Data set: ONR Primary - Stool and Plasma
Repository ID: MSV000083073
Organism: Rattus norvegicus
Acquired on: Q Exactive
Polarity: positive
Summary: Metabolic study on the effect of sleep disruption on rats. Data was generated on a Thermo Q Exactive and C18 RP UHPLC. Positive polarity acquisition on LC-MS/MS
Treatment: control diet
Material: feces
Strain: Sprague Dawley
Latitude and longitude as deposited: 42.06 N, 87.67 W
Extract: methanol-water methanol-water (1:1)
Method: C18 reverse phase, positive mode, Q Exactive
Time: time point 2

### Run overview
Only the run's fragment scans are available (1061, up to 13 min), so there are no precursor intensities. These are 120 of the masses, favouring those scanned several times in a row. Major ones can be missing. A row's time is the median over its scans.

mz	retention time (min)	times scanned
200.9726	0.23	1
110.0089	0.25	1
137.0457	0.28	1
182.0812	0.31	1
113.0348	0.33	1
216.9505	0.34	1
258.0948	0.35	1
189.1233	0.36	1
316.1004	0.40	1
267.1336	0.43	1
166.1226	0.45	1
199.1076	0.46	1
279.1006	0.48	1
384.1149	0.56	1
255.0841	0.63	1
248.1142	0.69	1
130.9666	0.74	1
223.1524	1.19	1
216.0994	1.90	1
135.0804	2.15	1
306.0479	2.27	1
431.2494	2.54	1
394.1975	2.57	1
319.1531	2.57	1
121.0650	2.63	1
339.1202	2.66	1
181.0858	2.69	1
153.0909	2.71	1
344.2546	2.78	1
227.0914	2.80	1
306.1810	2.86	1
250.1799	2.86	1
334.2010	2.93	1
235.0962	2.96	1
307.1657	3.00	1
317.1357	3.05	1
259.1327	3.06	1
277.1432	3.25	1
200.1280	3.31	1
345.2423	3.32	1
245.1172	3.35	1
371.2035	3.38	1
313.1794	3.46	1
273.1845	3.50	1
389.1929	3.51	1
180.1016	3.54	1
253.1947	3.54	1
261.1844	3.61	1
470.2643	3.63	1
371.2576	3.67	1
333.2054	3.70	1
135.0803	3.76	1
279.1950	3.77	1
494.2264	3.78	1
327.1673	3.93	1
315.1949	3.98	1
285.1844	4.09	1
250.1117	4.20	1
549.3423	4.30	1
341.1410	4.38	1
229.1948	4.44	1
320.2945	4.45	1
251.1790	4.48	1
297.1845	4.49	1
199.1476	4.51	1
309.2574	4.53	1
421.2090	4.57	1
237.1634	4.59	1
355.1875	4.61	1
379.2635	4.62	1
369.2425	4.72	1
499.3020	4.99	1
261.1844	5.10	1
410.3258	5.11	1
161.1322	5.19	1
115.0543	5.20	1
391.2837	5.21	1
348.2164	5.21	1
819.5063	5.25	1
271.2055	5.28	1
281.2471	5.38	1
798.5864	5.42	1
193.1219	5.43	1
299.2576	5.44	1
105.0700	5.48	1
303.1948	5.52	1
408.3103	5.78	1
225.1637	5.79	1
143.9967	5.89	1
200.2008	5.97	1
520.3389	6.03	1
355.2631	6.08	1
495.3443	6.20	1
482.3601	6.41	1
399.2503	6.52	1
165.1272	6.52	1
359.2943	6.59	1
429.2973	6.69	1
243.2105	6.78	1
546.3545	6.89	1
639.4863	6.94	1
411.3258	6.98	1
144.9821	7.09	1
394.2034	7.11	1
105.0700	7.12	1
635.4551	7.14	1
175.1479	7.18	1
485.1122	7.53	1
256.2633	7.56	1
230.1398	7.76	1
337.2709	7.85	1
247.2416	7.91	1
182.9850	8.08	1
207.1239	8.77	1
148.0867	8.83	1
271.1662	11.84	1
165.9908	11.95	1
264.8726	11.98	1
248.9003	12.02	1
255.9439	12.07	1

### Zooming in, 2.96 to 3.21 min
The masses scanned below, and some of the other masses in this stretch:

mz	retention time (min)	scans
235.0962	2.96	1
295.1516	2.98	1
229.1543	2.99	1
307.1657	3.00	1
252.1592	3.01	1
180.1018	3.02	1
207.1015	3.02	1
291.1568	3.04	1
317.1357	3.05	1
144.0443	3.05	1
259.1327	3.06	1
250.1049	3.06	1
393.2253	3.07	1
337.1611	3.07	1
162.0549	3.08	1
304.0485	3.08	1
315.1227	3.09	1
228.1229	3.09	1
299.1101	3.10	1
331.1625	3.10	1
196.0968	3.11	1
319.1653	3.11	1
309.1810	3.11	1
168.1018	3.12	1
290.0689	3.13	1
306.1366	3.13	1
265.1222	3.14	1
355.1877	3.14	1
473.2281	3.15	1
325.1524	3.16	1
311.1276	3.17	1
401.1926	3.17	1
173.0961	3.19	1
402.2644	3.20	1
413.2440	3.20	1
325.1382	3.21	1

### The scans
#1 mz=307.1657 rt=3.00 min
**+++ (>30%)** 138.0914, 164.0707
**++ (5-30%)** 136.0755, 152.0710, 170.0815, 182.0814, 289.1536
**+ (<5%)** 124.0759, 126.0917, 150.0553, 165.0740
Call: Ion formula C16H23N2O4+; adduct and structure open. (p = 0.99).
Fragment ions:
  m/z 124.0759 C7H10NO+
  m/z 126.0917 C7H12NO+
  m/z 136.0755 C8H10NO+
  m/z 138.0914 C8H12NO+
  m/z 152.0710 C8H10NO2+
  m/z 164.0707 C9H10NO2+
  m/z 170.0815 C8H12NO3+
  m/z 182.0814 C9H12NO3+

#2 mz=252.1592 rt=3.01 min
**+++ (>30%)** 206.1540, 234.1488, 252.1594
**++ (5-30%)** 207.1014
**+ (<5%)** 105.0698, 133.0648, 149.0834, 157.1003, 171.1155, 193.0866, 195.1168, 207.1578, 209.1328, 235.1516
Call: Likely formula C14H21NO3 ([M+H]+, ion C14H22NO3+). (p = 0.90).
Fragment ions:
  m/z 133.0648 C9H9O+
  m/z 193.0866 C11H13O3+ (loss of C3H9N)
  m/z 206.1540 C13H20NO+ (loss of CH2O2)
  m/z 207.1014 C12H15O3+ (loss of C2H7N)
  m/z 234.1488 C14H20NO2+ (loss of H2O)
  m/z 252.1594 precursor
Ranked candidates for C14H21NO3 [M+H]+:
  CC(C)CC(NCCc1ccc(O)cc1)C(=O)O, p=0.10
  8-(5-hydroxy-6-methyl-2-pyridinyl)octanoic acid, Cc1nc(CCCCCCCC(=O)O)ccc1O, p=0.06
  2-[(2-hydroxy-2-phenylethyl)amino]-4-methylpentanoic acid, CC(C)CC(NCC(O)c1ccccc1)C(=O)O, p=0.05
  not listed, p=0.79

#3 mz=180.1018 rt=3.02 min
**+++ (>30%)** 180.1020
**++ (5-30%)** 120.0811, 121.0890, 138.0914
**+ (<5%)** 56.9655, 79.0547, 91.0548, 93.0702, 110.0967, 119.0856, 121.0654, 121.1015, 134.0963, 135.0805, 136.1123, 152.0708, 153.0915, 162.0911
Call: Ion formula C10H14NO2+; adduct and structure open. (p = 0.99).
Fragment ions:
  m/z 79.0547 C6H7+
  m/z 91.0548 C7H7+ (loss of C3H7NO2)
  m/z 93.0702 C7H9+ (loss of C3H5NO2)
  m/z 110.0967 C7H12N+ (loss of C3H2O2)
  m/z 119.0856 C9H11+ (loss of CH3NO2)
  m/z 120.0811 C8H10N+ (loss of C2H4O2)
  m/z 121.0654 C8H9O+ (loss of C2H5NO)
  m/z 121.0890 C8H11N+•
  m/z 121.1015 C9H13+ (loss of CHNO2)
  m/z 134.0963 C9H12N+ (loss of CH2O2)
  m/z 135.0805 C9H11O+ (loss of CH3NO)
  m/z 136.1123 C9H14N+ (loss of CO2)
  m/z 138.0914 C8H12NO+ (loss of C2H2O)
  m/z 152.0708 C8H10NO2+ (loss of C2H4)
  m/z 153.0915 C9H13O2+ (loss of HCN)
  m/z 162.0911 C10H12NO+ (loss of H2O)
  m/z 180.1020 precursor

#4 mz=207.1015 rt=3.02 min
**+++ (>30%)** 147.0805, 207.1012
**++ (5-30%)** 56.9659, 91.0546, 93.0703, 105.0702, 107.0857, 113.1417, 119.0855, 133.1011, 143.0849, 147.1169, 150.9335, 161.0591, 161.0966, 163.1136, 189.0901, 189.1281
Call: Ion formula C12H15O3+; adduct and structure open. (p = 1.00).
Fragment ions:
  m/z 91.0546 C7H7+
  m/z 93.0703 C7H9+
  m/z 105.0702 C8H9+
  m/z 107.0857 C8H11+
  m/z 119.0855 C9H11+ (loss of C3H4O3)
  m/z 133.1011 C10H13+ (loss of C2H2O3)
  m/z 143.0849 C11H11+ (loss of CH2O2 + H2O)
  m/z 147.0805 C10H11O+ (loss of C2H4O2)
  m/z 161.0591 C10H9O2+ (loss of C2H6O)
  m/z 161.0966 C11H13O+ (loss of CH2O2)
  m/z 207.1012 precursor

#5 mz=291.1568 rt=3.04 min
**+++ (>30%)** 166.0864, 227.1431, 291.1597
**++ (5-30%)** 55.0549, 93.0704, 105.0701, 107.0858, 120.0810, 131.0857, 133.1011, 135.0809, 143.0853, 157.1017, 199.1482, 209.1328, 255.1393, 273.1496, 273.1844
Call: Tentative composition C17H23O4+. (p = 0.80).
Fragment ions:
  m/z 55.0549 C4H7+
  m/z 93.0704 C7H9+
  m/z 105.0701 C8H9+
  m/z 107.0858 C8H11+
  m/z 131.0857 C10H11+
  m/z 133.1011 C10H13+
  m/z 135.0809 C9H11O+
  m/z 143.0853 C11H11+
  m/z 157.1017 C12H13+
  m/z 199.1482 C15H19+ (loss of C2H4O4)
  m/z 209.1328 C16H17+
  m/z 227.1431 C16H19O+ (loss of CH2O2 + H2O)
  m/z 255.1393 C17H19O2+ (loss of 2 H2O)
  m/z 273.1496 C17H21O3+ (loss of H2O)
  m/z 291.1597 precursor

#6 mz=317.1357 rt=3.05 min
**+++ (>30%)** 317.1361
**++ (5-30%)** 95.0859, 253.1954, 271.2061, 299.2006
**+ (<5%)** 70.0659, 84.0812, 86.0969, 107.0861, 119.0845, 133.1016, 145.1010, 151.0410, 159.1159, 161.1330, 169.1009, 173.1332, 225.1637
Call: Fragments with one fitting formula: 173.1332 C13H17+, 161.1330 C12H17+, 145.1010 C11H13+, 133.1016 C10H13+, 107.0861 C8H11+, 95.0859 C7H11+, 86.0969 C5H12N+, 84.0812 C5H10N+. Commonly read as 86.0969 (leucine or isoleucine immonium), 84.0812 (lysine or pipecolate immonium), though other structures fit. Formula: undetermined. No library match.

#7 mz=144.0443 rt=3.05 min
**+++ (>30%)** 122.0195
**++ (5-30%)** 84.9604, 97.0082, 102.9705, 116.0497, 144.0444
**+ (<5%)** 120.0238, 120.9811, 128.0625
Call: Tentative composition C9H6NO+. This scan alone may not settle the call. Much of the strong signal is not assigned to this ion.

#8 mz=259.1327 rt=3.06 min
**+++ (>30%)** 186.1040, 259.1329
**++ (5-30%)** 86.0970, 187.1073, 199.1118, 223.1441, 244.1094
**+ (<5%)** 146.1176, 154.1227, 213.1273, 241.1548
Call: Neutral losses: C2H4O2 to 199.1118. Fragments with one fitting formula: 86.0970 C5H12N+. Formula: undetermined. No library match.

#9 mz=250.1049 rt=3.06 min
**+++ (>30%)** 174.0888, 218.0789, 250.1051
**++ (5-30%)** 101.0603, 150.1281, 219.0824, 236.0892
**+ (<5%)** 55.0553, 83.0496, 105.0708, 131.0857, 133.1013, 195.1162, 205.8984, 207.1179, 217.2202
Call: Likely formula C11H17NO4 ([M+Na]+, ion C11H17NNaO4+). (p = 0.96).
Fragment ions:
  m/z 101.0603 C5H9O2+
  m/z 174.0888 C9H13NNaO+ (loss of C2H4O3)
  m/z 218.0789 C10H13NNaO3+ (loss of CH4O)
  m/z 236.0892 C10H15NNaO4+ (loss of CH2)
  m/z 250.1051 precursor

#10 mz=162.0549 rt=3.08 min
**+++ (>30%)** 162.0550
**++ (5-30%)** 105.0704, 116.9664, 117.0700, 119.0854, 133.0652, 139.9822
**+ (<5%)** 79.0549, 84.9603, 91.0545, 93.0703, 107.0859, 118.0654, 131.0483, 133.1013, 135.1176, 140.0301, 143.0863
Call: Tentative composition C9H8NO2+.

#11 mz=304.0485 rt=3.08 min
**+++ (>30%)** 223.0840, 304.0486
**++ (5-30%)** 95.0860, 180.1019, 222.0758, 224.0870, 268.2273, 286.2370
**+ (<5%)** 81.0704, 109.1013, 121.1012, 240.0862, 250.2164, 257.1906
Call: Candidate ion formulas, none certain: C11H14NO7S+ 0.83. The first would be C11H13NO7S as [M+H]+. If C11H14NO7S+: fragment formulas: 222.0758 C11H12NO4+, 180.1019 C10H14NO2+, 121.1012 C9H13+, 109.1013 C8H13+, 95.0860 C7H11+. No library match.

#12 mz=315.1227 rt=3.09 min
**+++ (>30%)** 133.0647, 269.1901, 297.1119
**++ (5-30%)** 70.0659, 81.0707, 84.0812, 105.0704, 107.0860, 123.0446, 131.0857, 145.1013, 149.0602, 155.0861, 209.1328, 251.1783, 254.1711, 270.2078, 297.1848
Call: Neutral losses: H2O to 297.1119. Fragments with one fitting formula: 155.0861 C12H11+, 145.1013 C11H13+, 131.0857 C10H11+, 123.0446 C7H7O2+, 107.0860 C8H11+, 105.0704 C8H9+, 84.0812 C5H10N+. Formula: undetermined. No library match.

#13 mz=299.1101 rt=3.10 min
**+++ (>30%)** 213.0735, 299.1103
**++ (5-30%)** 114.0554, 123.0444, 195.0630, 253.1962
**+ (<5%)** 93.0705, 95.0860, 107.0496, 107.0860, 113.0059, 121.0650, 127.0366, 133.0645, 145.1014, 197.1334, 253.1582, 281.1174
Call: [M+Na]+ of C12H20O7; best candidate, uncertain: 3R-[3R-(3R-Hydroxybutyryloxy)-butyryloxy)buteric acid, CC(O)CC(=O)OC(C)CC(=O)OC(C)CC(=O)O. This scan alone may not settle the call. (p = 0.52).
Fragment ions:
  m/z 93.0705 C7H9+
  m/z 95.0860 C7H11+
  m/z 107.0496 C7H7O+
  m/z 107.0860 C8H11+
  m/z 121.0650 C8H9O+
  m/z 123.0444 C7H7O2+
  m/z 127.0366 C4H8NaO3+
  m/z 133.0645 C9H9O+
  m/z 145.1014 C11H13+
  m/z 195.0630 C8H12NaO4+
  m/z 213.0735 C8H14NaO5+ (loss of C4H6O2)
  m/z 299.1103 precursor
Ranked candidates for C12H20O7 [M+Na]+:
  3R-[3R-(3R-Hydroxybutyryloxy)-butyryloxy)buteric acid, CC(O)CC(=O)OC(C)CC(=O)OC(C)CC(=O)O, p=0.52
  2-[3-(4-hydroxybutanoyloxy)butanoyloxy]butanoic acid, CCC(OC(=O)CC(C)OC(=O)CCCO)C(=O)O, p=0.03
  not listed, p=0.45

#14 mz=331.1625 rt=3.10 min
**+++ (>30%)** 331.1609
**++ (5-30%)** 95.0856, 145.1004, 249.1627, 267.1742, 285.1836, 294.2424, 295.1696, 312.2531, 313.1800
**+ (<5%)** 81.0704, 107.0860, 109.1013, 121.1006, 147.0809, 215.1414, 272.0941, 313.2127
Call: Fragments with one fitting formula: 109.1013 C8H13+, 107.0860 C8H11+, 95.0856 C7H11+, 81.0704 C6H9+. Formula: undetermined. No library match.

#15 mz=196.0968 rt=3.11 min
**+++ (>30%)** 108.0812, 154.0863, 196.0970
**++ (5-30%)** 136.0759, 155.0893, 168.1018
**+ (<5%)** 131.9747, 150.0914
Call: Ion formula C10H14NO3+; adduct and structure open. (p = 1.00).
Fragment ions:
  m/z 108.0812 C7H10N+ (loss of C3H4O3)
  m/z 136.0759 C8H10NO+ (loss of C2H4O2)
  m/z 150.0914 C9H12NO+ (loss of CH2O2)
  m/z 154.0863 C8H12NO2+ (loss of C2H2O)
  m/z 168.1018 C9H14NO2+ (loss of CO)
  m/z 196.0970 precursor

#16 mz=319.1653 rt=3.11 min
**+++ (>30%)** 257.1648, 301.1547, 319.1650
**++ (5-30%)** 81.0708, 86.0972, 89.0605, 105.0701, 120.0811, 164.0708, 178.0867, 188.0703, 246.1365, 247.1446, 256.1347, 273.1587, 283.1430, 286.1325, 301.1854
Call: Tentative composition C17H23N2O4+. (p = 0.53).
Fragment ions:
  m/z 81.0708 C6H9+
  m/z 86.0972 C5H12N+
  m/z 105.0701 C8H9+
  m/z 120.0811 C8H10N+
  m/z 164.0708 C9H10NO2+
  m/z 178.0867 C10H12NO2+
  m/z 188.0703 C11H10NO2+
  m/z 246.1365 C14H18N2O2+•
  m/z 247.1446 C14H19N2O2+ (loss of C3H4O2)
  m/z 256.1347 C16H18NO2+ (loss of CH5NO2)
  m/z 257.1648 C16H21N2O+ (loss of CH2O3)
  m/z 301.1547 C17H21N2O3+ (loss of H2O)
  m/z 319.1650 precursor
Ranked candidates for C17H22N2O4 [M+H]+:
  CCc1c(Cc2[nH]c(C(=O)O)c(C)c2CC)[nH]c(C(=O)O)c1C, p=0.15
  Cc1[nH]c(C(=O)O)c(C)c1CCCc1c(C)[nH]c(C(=O)O)c1C, p=0.04
  not listed, p=0.81

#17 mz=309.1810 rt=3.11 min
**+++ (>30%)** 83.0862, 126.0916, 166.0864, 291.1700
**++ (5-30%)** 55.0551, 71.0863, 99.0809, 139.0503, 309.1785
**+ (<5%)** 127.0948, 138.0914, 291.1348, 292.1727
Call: Tentative composition C16H25N2O4+. This spectrum alone may not be enough to confirm it. (p = 0.51).
Fragment ions:
  m/z 55.0551 C4H7+
  m/z 71.0863 C5H11+
  m/z 83.0862 C6H11+
  m/z 99.0809 C6H11O+
  m/z 126.0916 C7H12NO+
  m/z 139.0503 C6H7N2O2+
  m/z 166.0864 C9H12NO2+
  m/z 291.1700 C16H23N2O3+ (loss of H2O)
  m/z 309.1785 precursor

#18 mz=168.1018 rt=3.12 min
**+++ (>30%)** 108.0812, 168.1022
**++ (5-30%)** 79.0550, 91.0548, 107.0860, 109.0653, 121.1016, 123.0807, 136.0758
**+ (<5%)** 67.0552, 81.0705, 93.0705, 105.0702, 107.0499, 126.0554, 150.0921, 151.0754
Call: Ion formula C9H14NO2+; adduct and structure open. (p = 1.00).
Fragment ions:
  m/z 79.0550 C6H7+ (loss of C3H7NO2)
  m/z 91.0548 C7H7+ (loss of C2H7NO2)
  m/z 93.0705 C7H9+ (loss of C2H5NO2)
  m/z 105.0702 C8H9+ (loss of CH5NO2)
  m/z 107.0860 C8H11+ (loss of CH3NO2)
  m/z 108.0812 C7H10N+ (loss of C2H4O2)
  m/z 109.0653 C7H9O+ (loss of C2H5NO)
  m/z 123.0807 C8H11O+ (loss of CH3NO)
  m/z 126.0554 C6H8NO2+ (loss of C3H6)
  m/z 136.0758 C8H10NO+ (loss of CH4O)
  m/z 151.0754 C9H11O2+ (loss of NH3)
  m/z 168.1022 precursor

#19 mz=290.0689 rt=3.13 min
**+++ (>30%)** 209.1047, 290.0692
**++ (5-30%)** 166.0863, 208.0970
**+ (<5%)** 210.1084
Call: Candidate ion formulas, none certain: C11H16NO6S+ 0.87. The first would be C11H15NO6S as [M+H]+. If C11H16NO6S+: assigned ions: 208.0970 C11H14NO3+, 166.0863 C9H12NO2+. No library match.

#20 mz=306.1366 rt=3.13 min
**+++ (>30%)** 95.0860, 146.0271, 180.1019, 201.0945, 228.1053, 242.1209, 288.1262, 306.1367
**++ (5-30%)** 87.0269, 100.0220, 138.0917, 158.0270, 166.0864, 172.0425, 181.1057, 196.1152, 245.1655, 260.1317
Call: Likely formula C13H23NO5S ([M+H]+, ion C13H24NO5S+). (p = 0.97). Class: Carboxylic acids and derivatives.
Fragment ions:
  m/z 87.0269 C4H7S+
  m/z 95.0860 C7H11+
  m/z 100.0220 C4H6NS+
  m/z 138.0917 C8H12NO+
  m/z 146.0271 C5H8NO2S+
  m/z 158.0270 C6H8NO2S+
  m/z 166.0864 C9H12NO2+
  m/z 172.0425 C7H10NO2S+
  m/z 180.1019 C10H14NO2+
  m/z 196.1152 C11H18NS+
  m/z 201.0945 C10H17O2S+
  m/z 228.1053 C11H18NO2S+ (loss of C2H6O3)
  m/z 242.1209 C12H20NO2S+ (loss of CH2O2 + H2O)
  m/z 260.1317 C12H22NO3S+ (loss of CH2O2)
  m/z 288.1262 C13H22NO4S+ (loss of H2O)
  m/z 306.1367 precursor

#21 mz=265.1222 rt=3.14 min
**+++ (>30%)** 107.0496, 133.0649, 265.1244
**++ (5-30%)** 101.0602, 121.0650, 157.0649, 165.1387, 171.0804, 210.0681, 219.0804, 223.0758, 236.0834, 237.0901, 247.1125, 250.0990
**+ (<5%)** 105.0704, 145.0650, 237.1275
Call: Ion formula C18H17O2+; adduct and structure open. (p = 1.00).
Fragment ions:
  m/z 101.0602 C5H9O2+
  m/z 105.0704 C8H9+
  m/z 107.0496 C7H7O+
  m/z 121.0650 C8H9O+
  m/z 133.0649 C9H9O+
  m/z 145.0650 C10H9O+
  m/z 157.0649 C11H9O+
  m/z 171.0804 C12H11O+ (loss of C6H6O)
  m/z 219.0804 C16H11O+ (loss of C2H6O)
  m/z 223.0758 C15H11O2+ (loss of C3H6)
  m/z 247.1125 C18H15O+ (loss of H2O)
  m/z 265.1244 precursor
Ranked candidates:
  5,6,11,12-tetrahydrochrysene-2,8-diol, Oc1ccc2c(c1)CCC1=C2CCc2cc(O)ccc21 as [M+H]+, p=0.06
  3'-methyl-2,2'-spirobi[1,3-dihydroindene]-1',5,5'-triol, CC1c2cc(O)ccc2C(O)C12Cc1ccc(O)cc1C2 as [M+H-H2O]+, p=0.04
  not listed, p=0.90

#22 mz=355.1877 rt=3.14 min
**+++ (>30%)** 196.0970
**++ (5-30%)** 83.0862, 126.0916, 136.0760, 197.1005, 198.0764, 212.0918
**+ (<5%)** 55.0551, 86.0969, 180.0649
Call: Tentative composition C20H28NaO4+. Another ion of the same compound would help confirm this. Much of the strong signal is not assigned to this ion.

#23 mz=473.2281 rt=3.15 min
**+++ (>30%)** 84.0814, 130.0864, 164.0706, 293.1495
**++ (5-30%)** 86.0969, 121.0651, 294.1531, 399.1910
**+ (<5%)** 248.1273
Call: Fragments with one fitting formula: 130.0864 C6H12NO2+, 121.0651 C8H9O+, 86.0969 C5H12N+, 84.0814 C5H10N+. Commonly read as 84.0814 (lysine or pipecolate immonium), though other structures fit. Formula: undetermined. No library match.

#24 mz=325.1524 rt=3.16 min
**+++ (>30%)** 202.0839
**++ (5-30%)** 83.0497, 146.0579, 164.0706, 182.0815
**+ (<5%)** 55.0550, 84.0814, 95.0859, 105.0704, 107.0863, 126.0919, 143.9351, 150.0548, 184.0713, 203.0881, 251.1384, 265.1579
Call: Tentative composition C17H22N2NaO3+. This scan alone may not settle the call. (p = 0.73).
Fragment ions:
  m/z 83.0497 C5H7O+
  m/z 95.0859 C7H11+
  m/z 126.0919 C7H12NO+
  m/z 146.0579 C7H9NNaO+
  m/z 164.0706 C9H10NO2+
  m/z 182.0815 C9H12NO3+
  m/z 202.0839 C10H13NNaO2+

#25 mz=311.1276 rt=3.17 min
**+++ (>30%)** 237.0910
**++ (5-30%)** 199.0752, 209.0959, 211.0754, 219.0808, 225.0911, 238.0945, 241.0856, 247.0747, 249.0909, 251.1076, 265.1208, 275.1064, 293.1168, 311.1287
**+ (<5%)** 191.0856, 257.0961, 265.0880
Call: Ion formula C19H19O4+; adduct and structure open. (p = 1.00).
Fragment ions:
  m/z 199.0752 C13H11O2+
  m/z 209.0959 C15H13O+
  m/z 211.0754 C14H11O2+
  m/z 219.0808 C16H11O+ (loss of C3H8O3)
  m/z 225.0911 C15H13O2+ (loss of C4H6O2)
  m/z 237.0910 C16H13O2+ (loss of C3H6O2)
  m/z 241.0856 C15H13O3+ (loss of C4H6O)
  m/z 249.0909 C17H13O2+ (loss of C2H6O2)
  m/z 251.1076 C17H15O2+ (loss of C2H4O2)
  m/z 257.0961 C19H13O+ (loss of 3 H2O)
  m/z 275.1064 C19H15O2+ (loss of 2 H2O)
  m/z 293.1168 C19H17O3+ (loss of H2O)
  m/z 311.1287 precursor

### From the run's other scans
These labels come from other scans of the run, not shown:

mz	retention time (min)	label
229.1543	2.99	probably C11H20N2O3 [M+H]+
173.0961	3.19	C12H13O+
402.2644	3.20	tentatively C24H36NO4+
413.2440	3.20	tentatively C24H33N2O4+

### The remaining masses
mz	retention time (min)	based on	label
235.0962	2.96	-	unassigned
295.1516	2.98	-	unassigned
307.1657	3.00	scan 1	C16H23N2O4+
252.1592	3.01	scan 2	probably C14H21NO3 [M+H]+
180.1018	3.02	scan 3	C10H14NO2+
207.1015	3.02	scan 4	C12H15O3+
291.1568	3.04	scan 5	tentatively C17H23O4+
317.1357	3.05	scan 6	unassigned
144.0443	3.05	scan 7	tentatively C9H6NO+ (the spectrum may be mixed)
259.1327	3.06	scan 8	unassigned
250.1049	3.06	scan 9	probably C11H17NO4 [M+Na]+
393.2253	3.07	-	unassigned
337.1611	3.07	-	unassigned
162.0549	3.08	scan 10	tentatively C9H8NO2+
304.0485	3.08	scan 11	unassigned
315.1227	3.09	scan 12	unassigned
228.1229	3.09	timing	probably [M+H]+ of the molecule that gives 250.1049 (C11H17NO4)
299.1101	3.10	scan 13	tentatively 3R-[3R-(3R-Hydroxybutyryloxy)-butyryloxy)buteric acid, C12H20O7 [M+Na]+
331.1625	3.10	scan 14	unassigned
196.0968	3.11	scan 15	C10H14NO3+
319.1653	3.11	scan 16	tentatively C17H23N2O4+
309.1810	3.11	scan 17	tentatively C16H25N2O4+
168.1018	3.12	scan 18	C9H14NO2+
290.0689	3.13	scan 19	unassigned
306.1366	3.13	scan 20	probably C13H23NO5S [M+H]+
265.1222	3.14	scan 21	C18H17O2+
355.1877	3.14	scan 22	tentatively C20H28NaO4+ (the spectrum may be mixed)
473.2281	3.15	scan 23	unassigned
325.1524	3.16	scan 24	tentatively C17H22N2NaO3+
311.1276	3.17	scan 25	C19H19O4+
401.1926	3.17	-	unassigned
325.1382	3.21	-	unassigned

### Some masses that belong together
- At 3.06 min, 2 masses probably come from one molecule, C11H17NO4: 250.1049 [M+Na]+ and 228.1229 [M+H]+.